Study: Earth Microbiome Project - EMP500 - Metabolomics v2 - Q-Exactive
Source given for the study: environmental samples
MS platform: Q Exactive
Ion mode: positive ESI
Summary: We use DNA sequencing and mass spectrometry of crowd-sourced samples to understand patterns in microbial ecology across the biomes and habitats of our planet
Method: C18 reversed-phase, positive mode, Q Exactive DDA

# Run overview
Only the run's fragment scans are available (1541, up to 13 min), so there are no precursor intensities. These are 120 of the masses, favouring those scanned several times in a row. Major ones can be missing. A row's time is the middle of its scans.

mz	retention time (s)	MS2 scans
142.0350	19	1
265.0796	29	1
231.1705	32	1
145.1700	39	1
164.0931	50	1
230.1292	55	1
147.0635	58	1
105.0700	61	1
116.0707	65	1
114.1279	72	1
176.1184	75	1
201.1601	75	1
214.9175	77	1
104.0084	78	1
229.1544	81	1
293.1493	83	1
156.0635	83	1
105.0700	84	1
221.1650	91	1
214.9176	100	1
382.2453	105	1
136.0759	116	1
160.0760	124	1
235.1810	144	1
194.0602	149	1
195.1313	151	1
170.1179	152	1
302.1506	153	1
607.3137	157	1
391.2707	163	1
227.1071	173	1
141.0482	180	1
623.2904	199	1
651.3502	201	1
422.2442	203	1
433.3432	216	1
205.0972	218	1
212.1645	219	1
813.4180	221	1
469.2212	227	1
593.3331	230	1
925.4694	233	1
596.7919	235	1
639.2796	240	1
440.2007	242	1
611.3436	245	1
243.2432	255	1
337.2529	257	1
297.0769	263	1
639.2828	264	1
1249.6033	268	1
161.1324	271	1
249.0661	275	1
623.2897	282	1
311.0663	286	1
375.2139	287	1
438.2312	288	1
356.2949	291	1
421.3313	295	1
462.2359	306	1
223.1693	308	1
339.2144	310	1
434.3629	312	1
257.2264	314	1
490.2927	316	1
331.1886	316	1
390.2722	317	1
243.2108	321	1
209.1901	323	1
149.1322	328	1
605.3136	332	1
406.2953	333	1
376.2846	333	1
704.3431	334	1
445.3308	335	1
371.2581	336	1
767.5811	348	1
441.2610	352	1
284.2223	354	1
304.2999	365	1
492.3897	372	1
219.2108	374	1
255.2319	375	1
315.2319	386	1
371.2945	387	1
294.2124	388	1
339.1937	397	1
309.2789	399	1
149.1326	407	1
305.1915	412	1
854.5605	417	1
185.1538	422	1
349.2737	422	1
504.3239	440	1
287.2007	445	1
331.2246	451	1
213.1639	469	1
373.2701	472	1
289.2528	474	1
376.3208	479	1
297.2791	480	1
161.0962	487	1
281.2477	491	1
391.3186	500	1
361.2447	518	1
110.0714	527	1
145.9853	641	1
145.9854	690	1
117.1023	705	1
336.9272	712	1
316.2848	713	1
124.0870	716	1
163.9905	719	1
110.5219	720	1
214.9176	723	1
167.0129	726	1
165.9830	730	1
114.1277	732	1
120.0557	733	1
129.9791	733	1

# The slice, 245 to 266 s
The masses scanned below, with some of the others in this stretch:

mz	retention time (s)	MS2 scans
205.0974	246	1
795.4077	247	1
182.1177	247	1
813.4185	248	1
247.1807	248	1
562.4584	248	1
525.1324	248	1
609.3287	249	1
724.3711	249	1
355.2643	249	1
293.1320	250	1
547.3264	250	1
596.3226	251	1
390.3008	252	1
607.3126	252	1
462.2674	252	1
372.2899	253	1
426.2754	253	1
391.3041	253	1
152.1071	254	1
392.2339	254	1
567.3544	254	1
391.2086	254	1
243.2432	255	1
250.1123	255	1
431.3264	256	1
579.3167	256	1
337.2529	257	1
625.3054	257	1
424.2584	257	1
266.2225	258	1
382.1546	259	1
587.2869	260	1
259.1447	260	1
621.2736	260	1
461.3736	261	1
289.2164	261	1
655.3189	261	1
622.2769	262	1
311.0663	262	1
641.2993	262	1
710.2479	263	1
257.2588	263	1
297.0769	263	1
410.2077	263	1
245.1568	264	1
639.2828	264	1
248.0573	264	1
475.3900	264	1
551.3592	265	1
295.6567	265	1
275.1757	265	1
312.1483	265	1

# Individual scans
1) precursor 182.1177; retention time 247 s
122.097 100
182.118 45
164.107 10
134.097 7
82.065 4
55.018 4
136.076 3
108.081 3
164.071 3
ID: The ion is C10H16NO2+. (p = 1.00).
Fragment ions:
82.065: C5H8N+ (loss of C5H8O2)
122.097: C8H12N+ (loss of C2H4O2)
134.097: C9H12N+ (loss of CH4O2)
164.107: C10H14NO+ (loss of H2O)
182.118: C10H16NO2+ (precursor)

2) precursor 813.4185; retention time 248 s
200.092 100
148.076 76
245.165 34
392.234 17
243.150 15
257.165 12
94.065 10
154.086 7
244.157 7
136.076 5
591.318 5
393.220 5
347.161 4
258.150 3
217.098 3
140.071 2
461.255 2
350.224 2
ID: Small ions: 154.086 C8H12NO2+, 136.076 C8H10NO+, 94.065 C6H8N+.

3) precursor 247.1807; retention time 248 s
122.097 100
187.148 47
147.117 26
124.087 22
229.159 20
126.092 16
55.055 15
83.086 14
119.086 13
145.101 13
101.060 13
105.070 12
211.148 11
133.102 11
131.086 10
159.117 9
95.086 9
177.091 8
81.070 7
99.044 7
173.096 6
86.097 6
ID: Ion formula probably C15H23N2O+. Another ion of the same compound would help confirm this. (p = 0.67).
Fragment ions:
55.055: C4H7+ (loss of C11H16N2O)
81.070: C6H9+ (loss of C9H14N2O)
83.086: C6H11+ (loss of C9H12N2O)
86.097: C5H12N+ (loss of C10H11NO)
95.086: C7H11+ (loss of C8H12N2O)
105.070: C8H9+ (loss of C7H14N2O)
119.086: C9H11+ (loss of C6H12N2O)
122.097: C8H12N+ (loss of C7H11NO)
126.092: C7H12NO+ (loss of C8H11N)
131.086: C10H11+ (loss of C5H12N2O)
133.102: C10H13+ (loss of C5H10N2O)
145.101: C11H13+ (loss of C4H10N2O)
147.117: C11H15+ (loss of C4H8N2O)
159.117: C12H15+ (loss of C3H8N2O)
173.096: C12H13O+ (loss of C3H10N2)
187.148: C14H19+ (loss of CH4N2O)

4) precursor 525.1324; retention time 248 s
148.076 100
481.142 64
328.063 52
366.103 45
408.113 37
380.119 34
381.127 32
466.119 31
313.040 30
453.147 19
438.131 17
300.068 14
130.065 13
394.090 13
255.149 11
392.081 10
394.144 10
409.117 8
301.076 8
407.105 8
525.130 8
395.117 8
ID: Mass differences fit CO2 to 481.142. Small ions: 130.065 C9H8N+. Tentative formulas, best first: C26H25N2O8S+ 0.08.

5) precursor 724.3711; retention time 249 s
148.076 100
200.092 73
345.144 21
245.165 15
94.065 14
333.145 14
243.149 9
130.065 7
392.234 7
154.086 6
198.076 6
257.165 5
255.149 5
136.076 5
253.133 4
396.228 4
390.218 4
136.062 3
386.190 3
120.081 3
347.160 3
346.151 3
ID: Ion formula probably C41H50N5O7+. (p = 0.69).
Fragment ions:
94.065: C6H8N+
130.065: C9H8N+
136.076: C8H10NO+
148.076: C9H10NO+
154.086: C8H12NO2+
198.076: C9H12NO4+
200.092: C9H14NO4+
243.149: C15H19N2O+
245.165: C15H21N2O+
253.133: C16H17N2O+
255.149: C16H19N2O+
257.165: C16H21N2O+
333.145: C17H21N2O5+
345.144: C18H21N2O5+
392.234: C24H30N3O2+
396.228: C23H30N3O3+

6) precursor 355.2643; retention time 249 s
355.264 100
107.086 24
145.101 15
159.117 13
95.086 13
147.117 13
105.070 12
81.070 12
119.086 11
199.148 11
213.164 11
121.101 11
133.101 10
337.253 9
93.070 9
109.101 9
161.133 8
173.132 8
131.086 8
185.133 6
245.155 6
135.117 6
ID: The ion is C24H35O2+. (p = 1.00). Likely class: Steroids and steroid derivatives.
Fragment ions:
81.070: C6H9+
93.070: C7H9+
95.086: C7H11+
105.070: C8H9+
107.086: C8H11+
109.101: C8H13+
119.086: C9H11+
121.101: C9H13+
131.086: C10H11+
133.101: C10H13+
135.117: C10H15+
145.101: C11H13+
147.117: C11H15+
159.117: C12H15+ (loss of C12H20O2)
161.133: C12H17+ (loss of C12H18O2)
173.132: C13H17+ (loss of C11H18O2)
185.133: C14H17+ (loss of C10H18O2)
199.148: C15H19+ (loss of C9H16O2)
213.164: C16H21+ (loss of C8H14O2)
337.253: C24H33O+ (loss of H2O)
355.264: C24H35O2+ (precursor)

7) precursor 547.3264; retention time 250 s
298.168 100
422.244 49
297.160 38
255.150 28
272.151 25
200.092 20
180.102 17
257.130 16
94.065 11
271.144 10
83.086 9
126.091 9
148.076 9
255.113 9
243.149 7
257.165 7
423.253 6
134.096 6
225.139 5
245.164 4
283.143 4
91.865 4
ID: Small ions: 134.096 C9H12N+, 126.091 C7H12NO+, 94.065 C6H8N+, 83.086 C6H11+.

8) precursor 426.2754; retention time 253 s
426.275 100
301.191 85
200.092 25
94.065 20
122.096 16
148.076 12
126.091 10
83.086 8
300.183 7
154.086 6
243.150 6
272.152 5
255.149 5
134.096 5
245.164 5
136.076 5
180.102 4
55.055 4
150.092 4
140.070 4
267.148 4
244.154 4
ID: Ion formula probably C25H36N3O3+. (p = 0.69).
Fragment ions:
55.055: C4H7+
83.086: C6H11+
94.065: C6H8N+
122.096: C8H12N+
126.091: C7H12NO+
134.096: C9H12N+
136.076: C8H10NO+
140.070: C7H10NO2+
148.076: C9H10NO+
150.092: C9H12NO+
154.086: C8H12NO2+
180.102: C10H14NO2+
245.164: C15H21N2O+ (loss of C10H15NO2)
255.149: C16H19N2O+ (loss of C9H17NO2)
301.191: C18H25N2O2+ (loss of C7H11NO)
426.275: C25H36N3O3+ (precursor)

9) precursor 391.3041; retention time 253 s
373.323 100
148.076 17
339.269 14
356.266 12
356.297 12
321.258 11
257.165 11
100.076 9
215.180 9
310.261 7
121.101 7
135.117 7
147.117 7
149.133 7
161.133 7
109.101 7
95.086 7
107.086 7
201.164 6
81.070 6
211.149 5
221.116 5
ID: Ion formula probably C24H40NO3+. What was isolated is the M+1 isotope of that ion.

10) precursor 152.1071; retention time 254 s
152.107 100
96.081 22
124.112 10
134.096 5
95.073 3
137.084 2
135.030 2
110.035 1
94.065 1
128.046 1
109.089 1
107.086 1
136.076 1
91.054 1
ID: Ion C9H14NO+, likely [M+H]+ of C9H13NO; structure open. (p = 0.85).
Fragment ions:
94.065: C6H8N+ (loss of C3H6O)
96.081: C6H10N+ (loss of C3H4O)
124.112: C8H14N+ (loss of CO)
134.096: C9H12N+ (loss of H2O)
152.107: C9H14NO+ (precursor)

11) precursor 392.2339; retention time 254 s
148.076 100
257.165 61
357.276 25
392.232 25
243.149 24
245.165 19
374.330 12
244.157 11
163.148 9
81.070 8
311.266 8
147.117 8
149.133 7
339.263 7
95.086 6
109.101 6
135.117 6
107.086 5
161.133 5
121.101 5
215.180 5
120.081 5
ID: Ion formula probably C24H30N3O2+. (p = 0.82).
Fragment ions:
81.070: C6H9+
95.086: C7H11+
107.086: C8H11+
109.101: C8H13+
120.081: C8H10N+
121.101: C9H13+
135.117: C10H15+
147.117: C11H15+
148.076: C9H10NO+
149.133: C11H17+
161.133: C12H17+
163.148: C12H19+
215.180: C16H23+ (loss of C8H7N3O2)
243.149: C15H19N2O+ (loss of C9H11NO)
244.157: C15H20N2O+•
245.165: C15H21N2O+ (loss of C9H9NO)
257.165: C16H21N2O+ (loss of C8H9NO)
392.232: C24H30N3O2+ (precursor)

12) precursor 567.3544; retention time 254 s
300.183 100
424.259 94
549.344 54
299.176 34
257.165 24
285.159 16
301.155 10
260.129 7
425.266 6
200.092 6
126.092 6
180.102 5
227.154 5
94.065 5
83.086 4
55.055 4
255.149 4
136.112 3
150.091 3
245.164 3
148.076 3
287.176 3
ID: Ion C32H47N4O5+, likely [M+H]+ of C32H46N4O5; structure open. (p = 0.72).
Fragment ions:
55.055: C4H7+
83.086: C6H11+
94.065: C6H8N+
126.092: C7H12NO+
180.102: C10H14NO2+
200.092: C9H14NO4+
227.154: C15H19N2+
257.165: C16H21N2O+
260.129: C15H18NO3+
285.159: C17H21N2O2+
299.176: C18H23N2O2+
300.183: C18H24N2O2+•
301.155: C17H21N2O3+
424.259: C25H34N3O3+ (loss of C7H13NO2)
549.344: C32H45N4O4+ (loss of H2O)

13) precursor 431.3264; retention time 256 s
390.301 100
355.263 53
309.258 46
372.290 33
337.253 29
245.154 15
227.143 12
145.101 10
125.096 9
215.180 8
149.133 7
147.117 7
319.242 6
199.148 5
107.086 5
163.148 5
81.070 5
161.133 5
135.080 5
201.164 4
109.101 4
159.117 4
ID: Tentative formulas, best first: C26H43N2O3+ 0.62. The first would be C26H42N2O3 as [M+H]+. Under C26H43N2O3+: assigned ions: 390.301 C24H40NO3+, 372.290 C24H38NO2+, 355.263 C24H35O2+, 337.253 C24H33O+, 319.242 C24H31+, 309.258 C23H33+, 245.154 C16H21O2+, 227.143 C16H19O+, 215.180 C16H23+, 201.164 C15H21+, 199.148 C15H19+, 163.148 C12H19+, 161.133 C12H17+, 159.117 C12H15+, 149.133 C11H17+, 147.117 C11H15+, 145.101 C11H13+, 135.080 C9H11O+, 125.096 C8H13O+, 109.101 C8H13+, 107.086 C8H11+, 81.070 C6H9+.

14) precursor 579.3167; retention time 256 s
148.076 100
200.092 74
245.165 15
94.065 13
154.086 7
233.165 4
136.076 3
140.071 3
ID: Small ions: 154.086 C8H12NO2+, 94.065 C6H8N+.

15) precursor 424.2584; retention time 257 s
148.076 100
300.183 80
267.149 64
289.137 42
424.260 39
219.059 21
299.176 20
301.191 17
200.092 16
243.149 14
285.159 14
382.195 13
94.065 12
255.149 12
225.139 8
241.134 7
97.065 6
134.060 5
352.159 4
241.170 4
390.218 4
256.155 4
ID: Small ions: 97.065 C6H9O+, 94.065 C6H8N+.

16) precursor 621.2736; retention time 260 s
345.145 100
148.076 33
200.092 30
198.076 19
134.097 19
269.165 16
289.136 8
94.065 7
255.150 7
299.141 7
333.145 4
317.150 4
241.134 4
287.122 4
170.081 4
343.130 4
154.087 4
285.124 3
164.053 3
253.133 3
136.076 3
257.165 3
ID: Small ions: 134.097 C9H12N+, 94.065 C6H8N+.

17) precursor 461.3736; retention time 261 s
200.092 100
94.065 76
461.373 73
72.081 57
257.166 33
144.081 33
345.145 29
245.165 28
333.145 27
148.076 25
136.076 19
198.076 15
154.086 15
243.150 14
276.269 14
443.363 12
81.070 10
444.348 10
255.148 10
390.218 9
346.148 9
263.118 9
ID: Ion C28H49N2O3+, likely [M+H]+ of C28H48N2O3; structure open. (p = 0.86). Likely class: Steroids and steroid derivatives. A better scan would help confirm this.
Fragment ions:
72.081: C4H10N+
81.070: C6H9+
94.065: C6H8N+
136.076: C8H10NO+
144.081: C10H10N+
148.076: C9H10NO+
154.086: C8H12NO2+
243.150: C15H19N2O+
245.165: C15H21N2O+
276.269: C19H34N+ (loss of C9H15NO3)
443.363: C28H47N2O2+ (loss of H2O)
444.348: C28H46NO3+ (loss of NH3)
461.373: C28H49N2O3+ (precursor)
Candidates for C28H48N2O3 [M+H]+, with the chance of each:
0.11 CC(CCC(=O)NCCCCN)C1CCC2C3CCC4CC(O)CCC4(C)C3CC(=O)C12C (in silico)
0.89 not listed

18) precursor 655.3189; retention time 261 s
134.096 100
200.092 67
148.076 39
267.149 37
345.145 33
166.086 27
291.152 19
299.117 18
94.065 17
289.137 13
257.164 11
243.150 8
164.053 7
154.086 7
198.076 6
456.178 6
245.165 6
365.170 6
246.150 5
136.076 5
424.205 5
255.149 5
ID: Small ions: 166.086 C9H12NO2+, 154.086 C8H12NO2+, 134.096 C9H12N+, 94.065 C6H8N+.

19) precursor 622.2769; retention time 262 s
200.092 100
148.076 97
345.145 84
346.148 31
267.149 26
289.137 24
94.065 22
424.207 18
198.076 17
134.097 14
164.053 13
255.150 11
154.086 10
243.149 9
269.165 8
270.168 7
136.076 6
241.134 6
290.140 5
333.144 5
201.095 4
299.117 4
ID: Small ions: 154.086 C8H12NO2+, 136.076 C8H10NO+, 134.097 C9H12N+, 94.065 C6H8N+.

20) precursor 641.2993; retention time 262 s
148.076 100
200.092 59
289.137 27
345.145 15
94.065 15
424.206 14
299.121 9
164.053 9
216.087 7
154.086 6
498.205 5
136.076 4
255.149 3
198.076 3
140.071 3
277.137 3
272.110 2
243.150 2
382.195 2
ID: Small ions: 154.086 C8H12NO2+, 94.065 C6H8N+.

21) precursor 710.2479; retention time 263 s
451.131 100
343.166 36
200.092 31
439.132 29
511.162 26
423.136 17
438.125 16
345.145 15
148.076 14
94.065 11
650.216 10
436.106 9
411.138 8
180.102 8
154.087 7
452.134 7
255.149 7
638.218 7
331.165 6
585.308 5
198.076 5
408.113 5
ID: Small ions: 154.087 C8H12NO2+, 94.065 C6H8N+.

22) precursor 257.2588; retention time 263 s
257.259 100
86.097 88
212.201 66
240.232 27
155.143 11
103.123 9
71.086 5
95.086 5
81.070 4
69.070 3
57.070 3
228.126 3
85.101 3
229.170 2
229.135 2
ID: [M+H]+ of C15H32N2O; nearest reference CCCCCCCCCC(=O)NCCCCCN, or a close isomer.
Fragment ions:
57.070: C4H9+
69.070: C5H9+ (loss of C10H24N2O)
71.086: C5H11+ (loss of C10H22N2O)
81.070: C6H9+
85.101: C6H13+ (loss of C9H20N2O)
86.097: C5H12N+ (loss of C10H21NO)
95.086: C7H11+
103.123: C5H15N2+ (loss of C10H18O)
155.143: C10H19O+ (loss of C5H14N2)
240.232: C15H30NO+ (loss of NH3)
257.259: C15H33N2O+ (precursor)

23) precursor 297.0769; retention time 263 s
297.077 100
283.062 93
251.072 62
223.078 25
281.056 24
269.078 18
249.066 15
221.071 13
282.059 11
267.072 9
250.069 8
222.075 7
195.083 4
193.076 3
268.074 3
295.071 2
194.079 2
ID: Mass differences fit CH2O2 to 251.072, C2H2O3 to 223.078.

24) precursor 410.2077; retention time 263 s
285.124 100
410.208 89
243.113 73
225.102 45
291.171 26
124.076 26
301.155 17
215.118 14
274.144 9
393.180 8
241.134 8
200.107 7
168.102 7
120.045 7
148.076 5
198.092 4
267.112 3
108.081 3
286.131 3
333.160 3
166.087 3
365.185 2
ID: The ion is C23H28N3O4+. (p = 0.99).
Fragment ions:
120.045: C7H6NO+
124.076: C7H10NO+
148.076: C9H10NO+
168.102: C9H14NO2+
200.107: C13H14NO+
215.118: C13H15N2O+ (loss of C10H13NO3)
225.102: C14H13N2O+ (loss of C9H15NO3)
241.134: C15H17N2O+ (loss of C8H11NO3)
243.113: C14H15N2O2+ (loss of C9H13NO2)
274.144: C16H20NO3+ (loss of C7H8N2O)
285.124: C16H17N2O3+ (loss of C7H11NO)
291.171: C16H23N2O3+ (loss of C7H5NO)
301.155: C17H21N2O3+ (loss of C6H7NO)
393.180: C23H25N2O4+ (loss of NH3)
410.208: C23H28N3O4+ (precursor)

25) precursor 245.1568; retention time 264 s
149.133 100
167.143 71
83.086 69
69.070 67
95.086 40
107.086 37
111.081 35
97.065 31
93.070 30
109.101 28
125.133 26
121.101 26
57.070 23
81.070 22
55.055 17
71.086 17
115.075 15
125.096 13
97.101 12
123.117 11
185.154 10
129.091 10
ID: The ion is C13H25O2S+. (p = 0.98).
Fragment ions:
55.055: C4H7+ (loss of C9H18O2S)
57.070: C4H9+ (loss of C9H16O2S)
69.070: C5H9+ (loss of C8H16O2S)
71.086: C5H11+ (loss of C8H14O2S)
81.070: C6H9+ (loss of C7H16O2S)
83.086: C6H11+ (loss of C7H14O2S)
93.070: C7H9+
95.086: C7H11+ (loss of C6H14O2S)
97.065: C6H9O+ (loss of C7H16OS)
97.101: C7H13+ (loss of C6H12O2S)
107.086: C8H11+
109.101: C8H13+ (loss of C5H12O2S)
111.081: C7H11O+ (loss of C6H14OS)
115.075: C6H11O2+ (loss of C7H14S)
121.101: C9H13+
123.117: C9H15+ (loss of C4H10O2S)
125.096: C8H13O+ (loss of C5H12OS)
125.133: C9H17+ (loss of C4H8O2S)
129.091: C7H13O2+ (loss of C6H12S)
149.133: C11H17+
167.143: C11H19O+ (loss of C2H6OS)
185.154: C11H21O2+ (loss of C2H4S)

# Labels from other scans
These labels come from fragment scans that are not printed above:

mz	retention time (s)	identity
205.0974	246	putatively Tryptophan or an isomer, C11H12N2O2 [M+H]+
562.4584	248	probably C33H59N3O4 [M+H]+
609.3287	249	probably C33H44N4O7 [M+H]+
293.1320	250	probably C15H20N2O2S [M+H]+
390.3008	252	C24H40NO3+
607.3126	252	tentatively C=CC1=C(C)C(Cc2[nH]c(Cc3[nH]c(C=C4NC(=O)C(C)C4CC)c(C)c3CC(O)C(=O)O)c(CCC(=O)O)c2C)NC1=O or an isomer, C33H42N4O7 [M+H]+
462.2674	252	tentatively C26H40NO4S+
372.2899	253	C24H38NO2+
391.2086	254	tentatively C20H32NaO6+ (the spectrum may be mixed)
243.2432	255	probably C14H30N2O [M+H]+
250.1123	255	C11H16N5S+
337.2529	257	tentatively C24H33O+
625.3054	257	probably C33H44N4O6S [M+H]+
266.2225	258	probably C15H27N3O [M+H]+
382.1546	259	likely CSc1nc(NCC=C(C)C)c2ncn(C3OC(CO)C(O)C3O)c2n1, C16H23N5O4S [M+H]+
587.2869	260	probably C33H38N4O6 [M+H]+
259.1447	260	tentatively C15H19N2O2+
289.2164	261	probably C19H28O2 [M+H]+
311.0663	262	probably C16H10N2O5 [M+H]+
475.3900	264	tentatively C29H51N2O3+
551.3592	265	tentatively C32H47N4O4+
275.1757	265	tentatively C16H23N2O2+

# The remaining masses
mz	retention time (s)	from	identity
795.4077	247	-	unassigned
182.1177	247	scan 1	C10H16NO2+
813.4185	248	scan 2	unassigned
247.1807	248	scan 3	tentatively C15H23N2O+
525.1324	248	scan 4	unassigned
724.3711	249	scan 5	tentatively C41H50N5O7+
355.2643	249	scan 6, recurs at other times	C24H35O2+ (perhaps background, or a peak's tail)
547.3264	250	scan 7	unassigned
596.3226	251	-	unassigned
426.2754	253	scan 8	tentatively C25H36N3O3+
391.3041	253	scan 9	perhaps an isotope peak of C24H40NO3+
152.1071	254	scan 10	probably C9H13NO [M+H]+
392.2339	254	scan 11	tentatively C24H30N3O2+
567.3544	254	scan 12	probably C32H46N4O5 [M+H]+
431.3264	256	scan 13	unassigned
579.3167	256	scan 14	unassigned
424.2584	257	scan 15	unassigned
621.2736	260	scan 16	unassigned
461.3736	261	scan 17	probably C28H48N2O3 [M+H]+
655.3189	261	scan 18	unassigned
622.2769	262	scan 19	unassigned
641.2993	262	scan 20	unassigned
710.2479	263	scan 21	unassigned
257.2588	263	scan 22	tentatively CCCCCCCCCC(=O)NCCCCCN or an isomer, C15H32N2O [M+H]+
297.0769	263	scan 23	unassigned
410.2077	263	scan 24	C23H28N3O4+
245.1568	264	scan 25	C13H25O2S+
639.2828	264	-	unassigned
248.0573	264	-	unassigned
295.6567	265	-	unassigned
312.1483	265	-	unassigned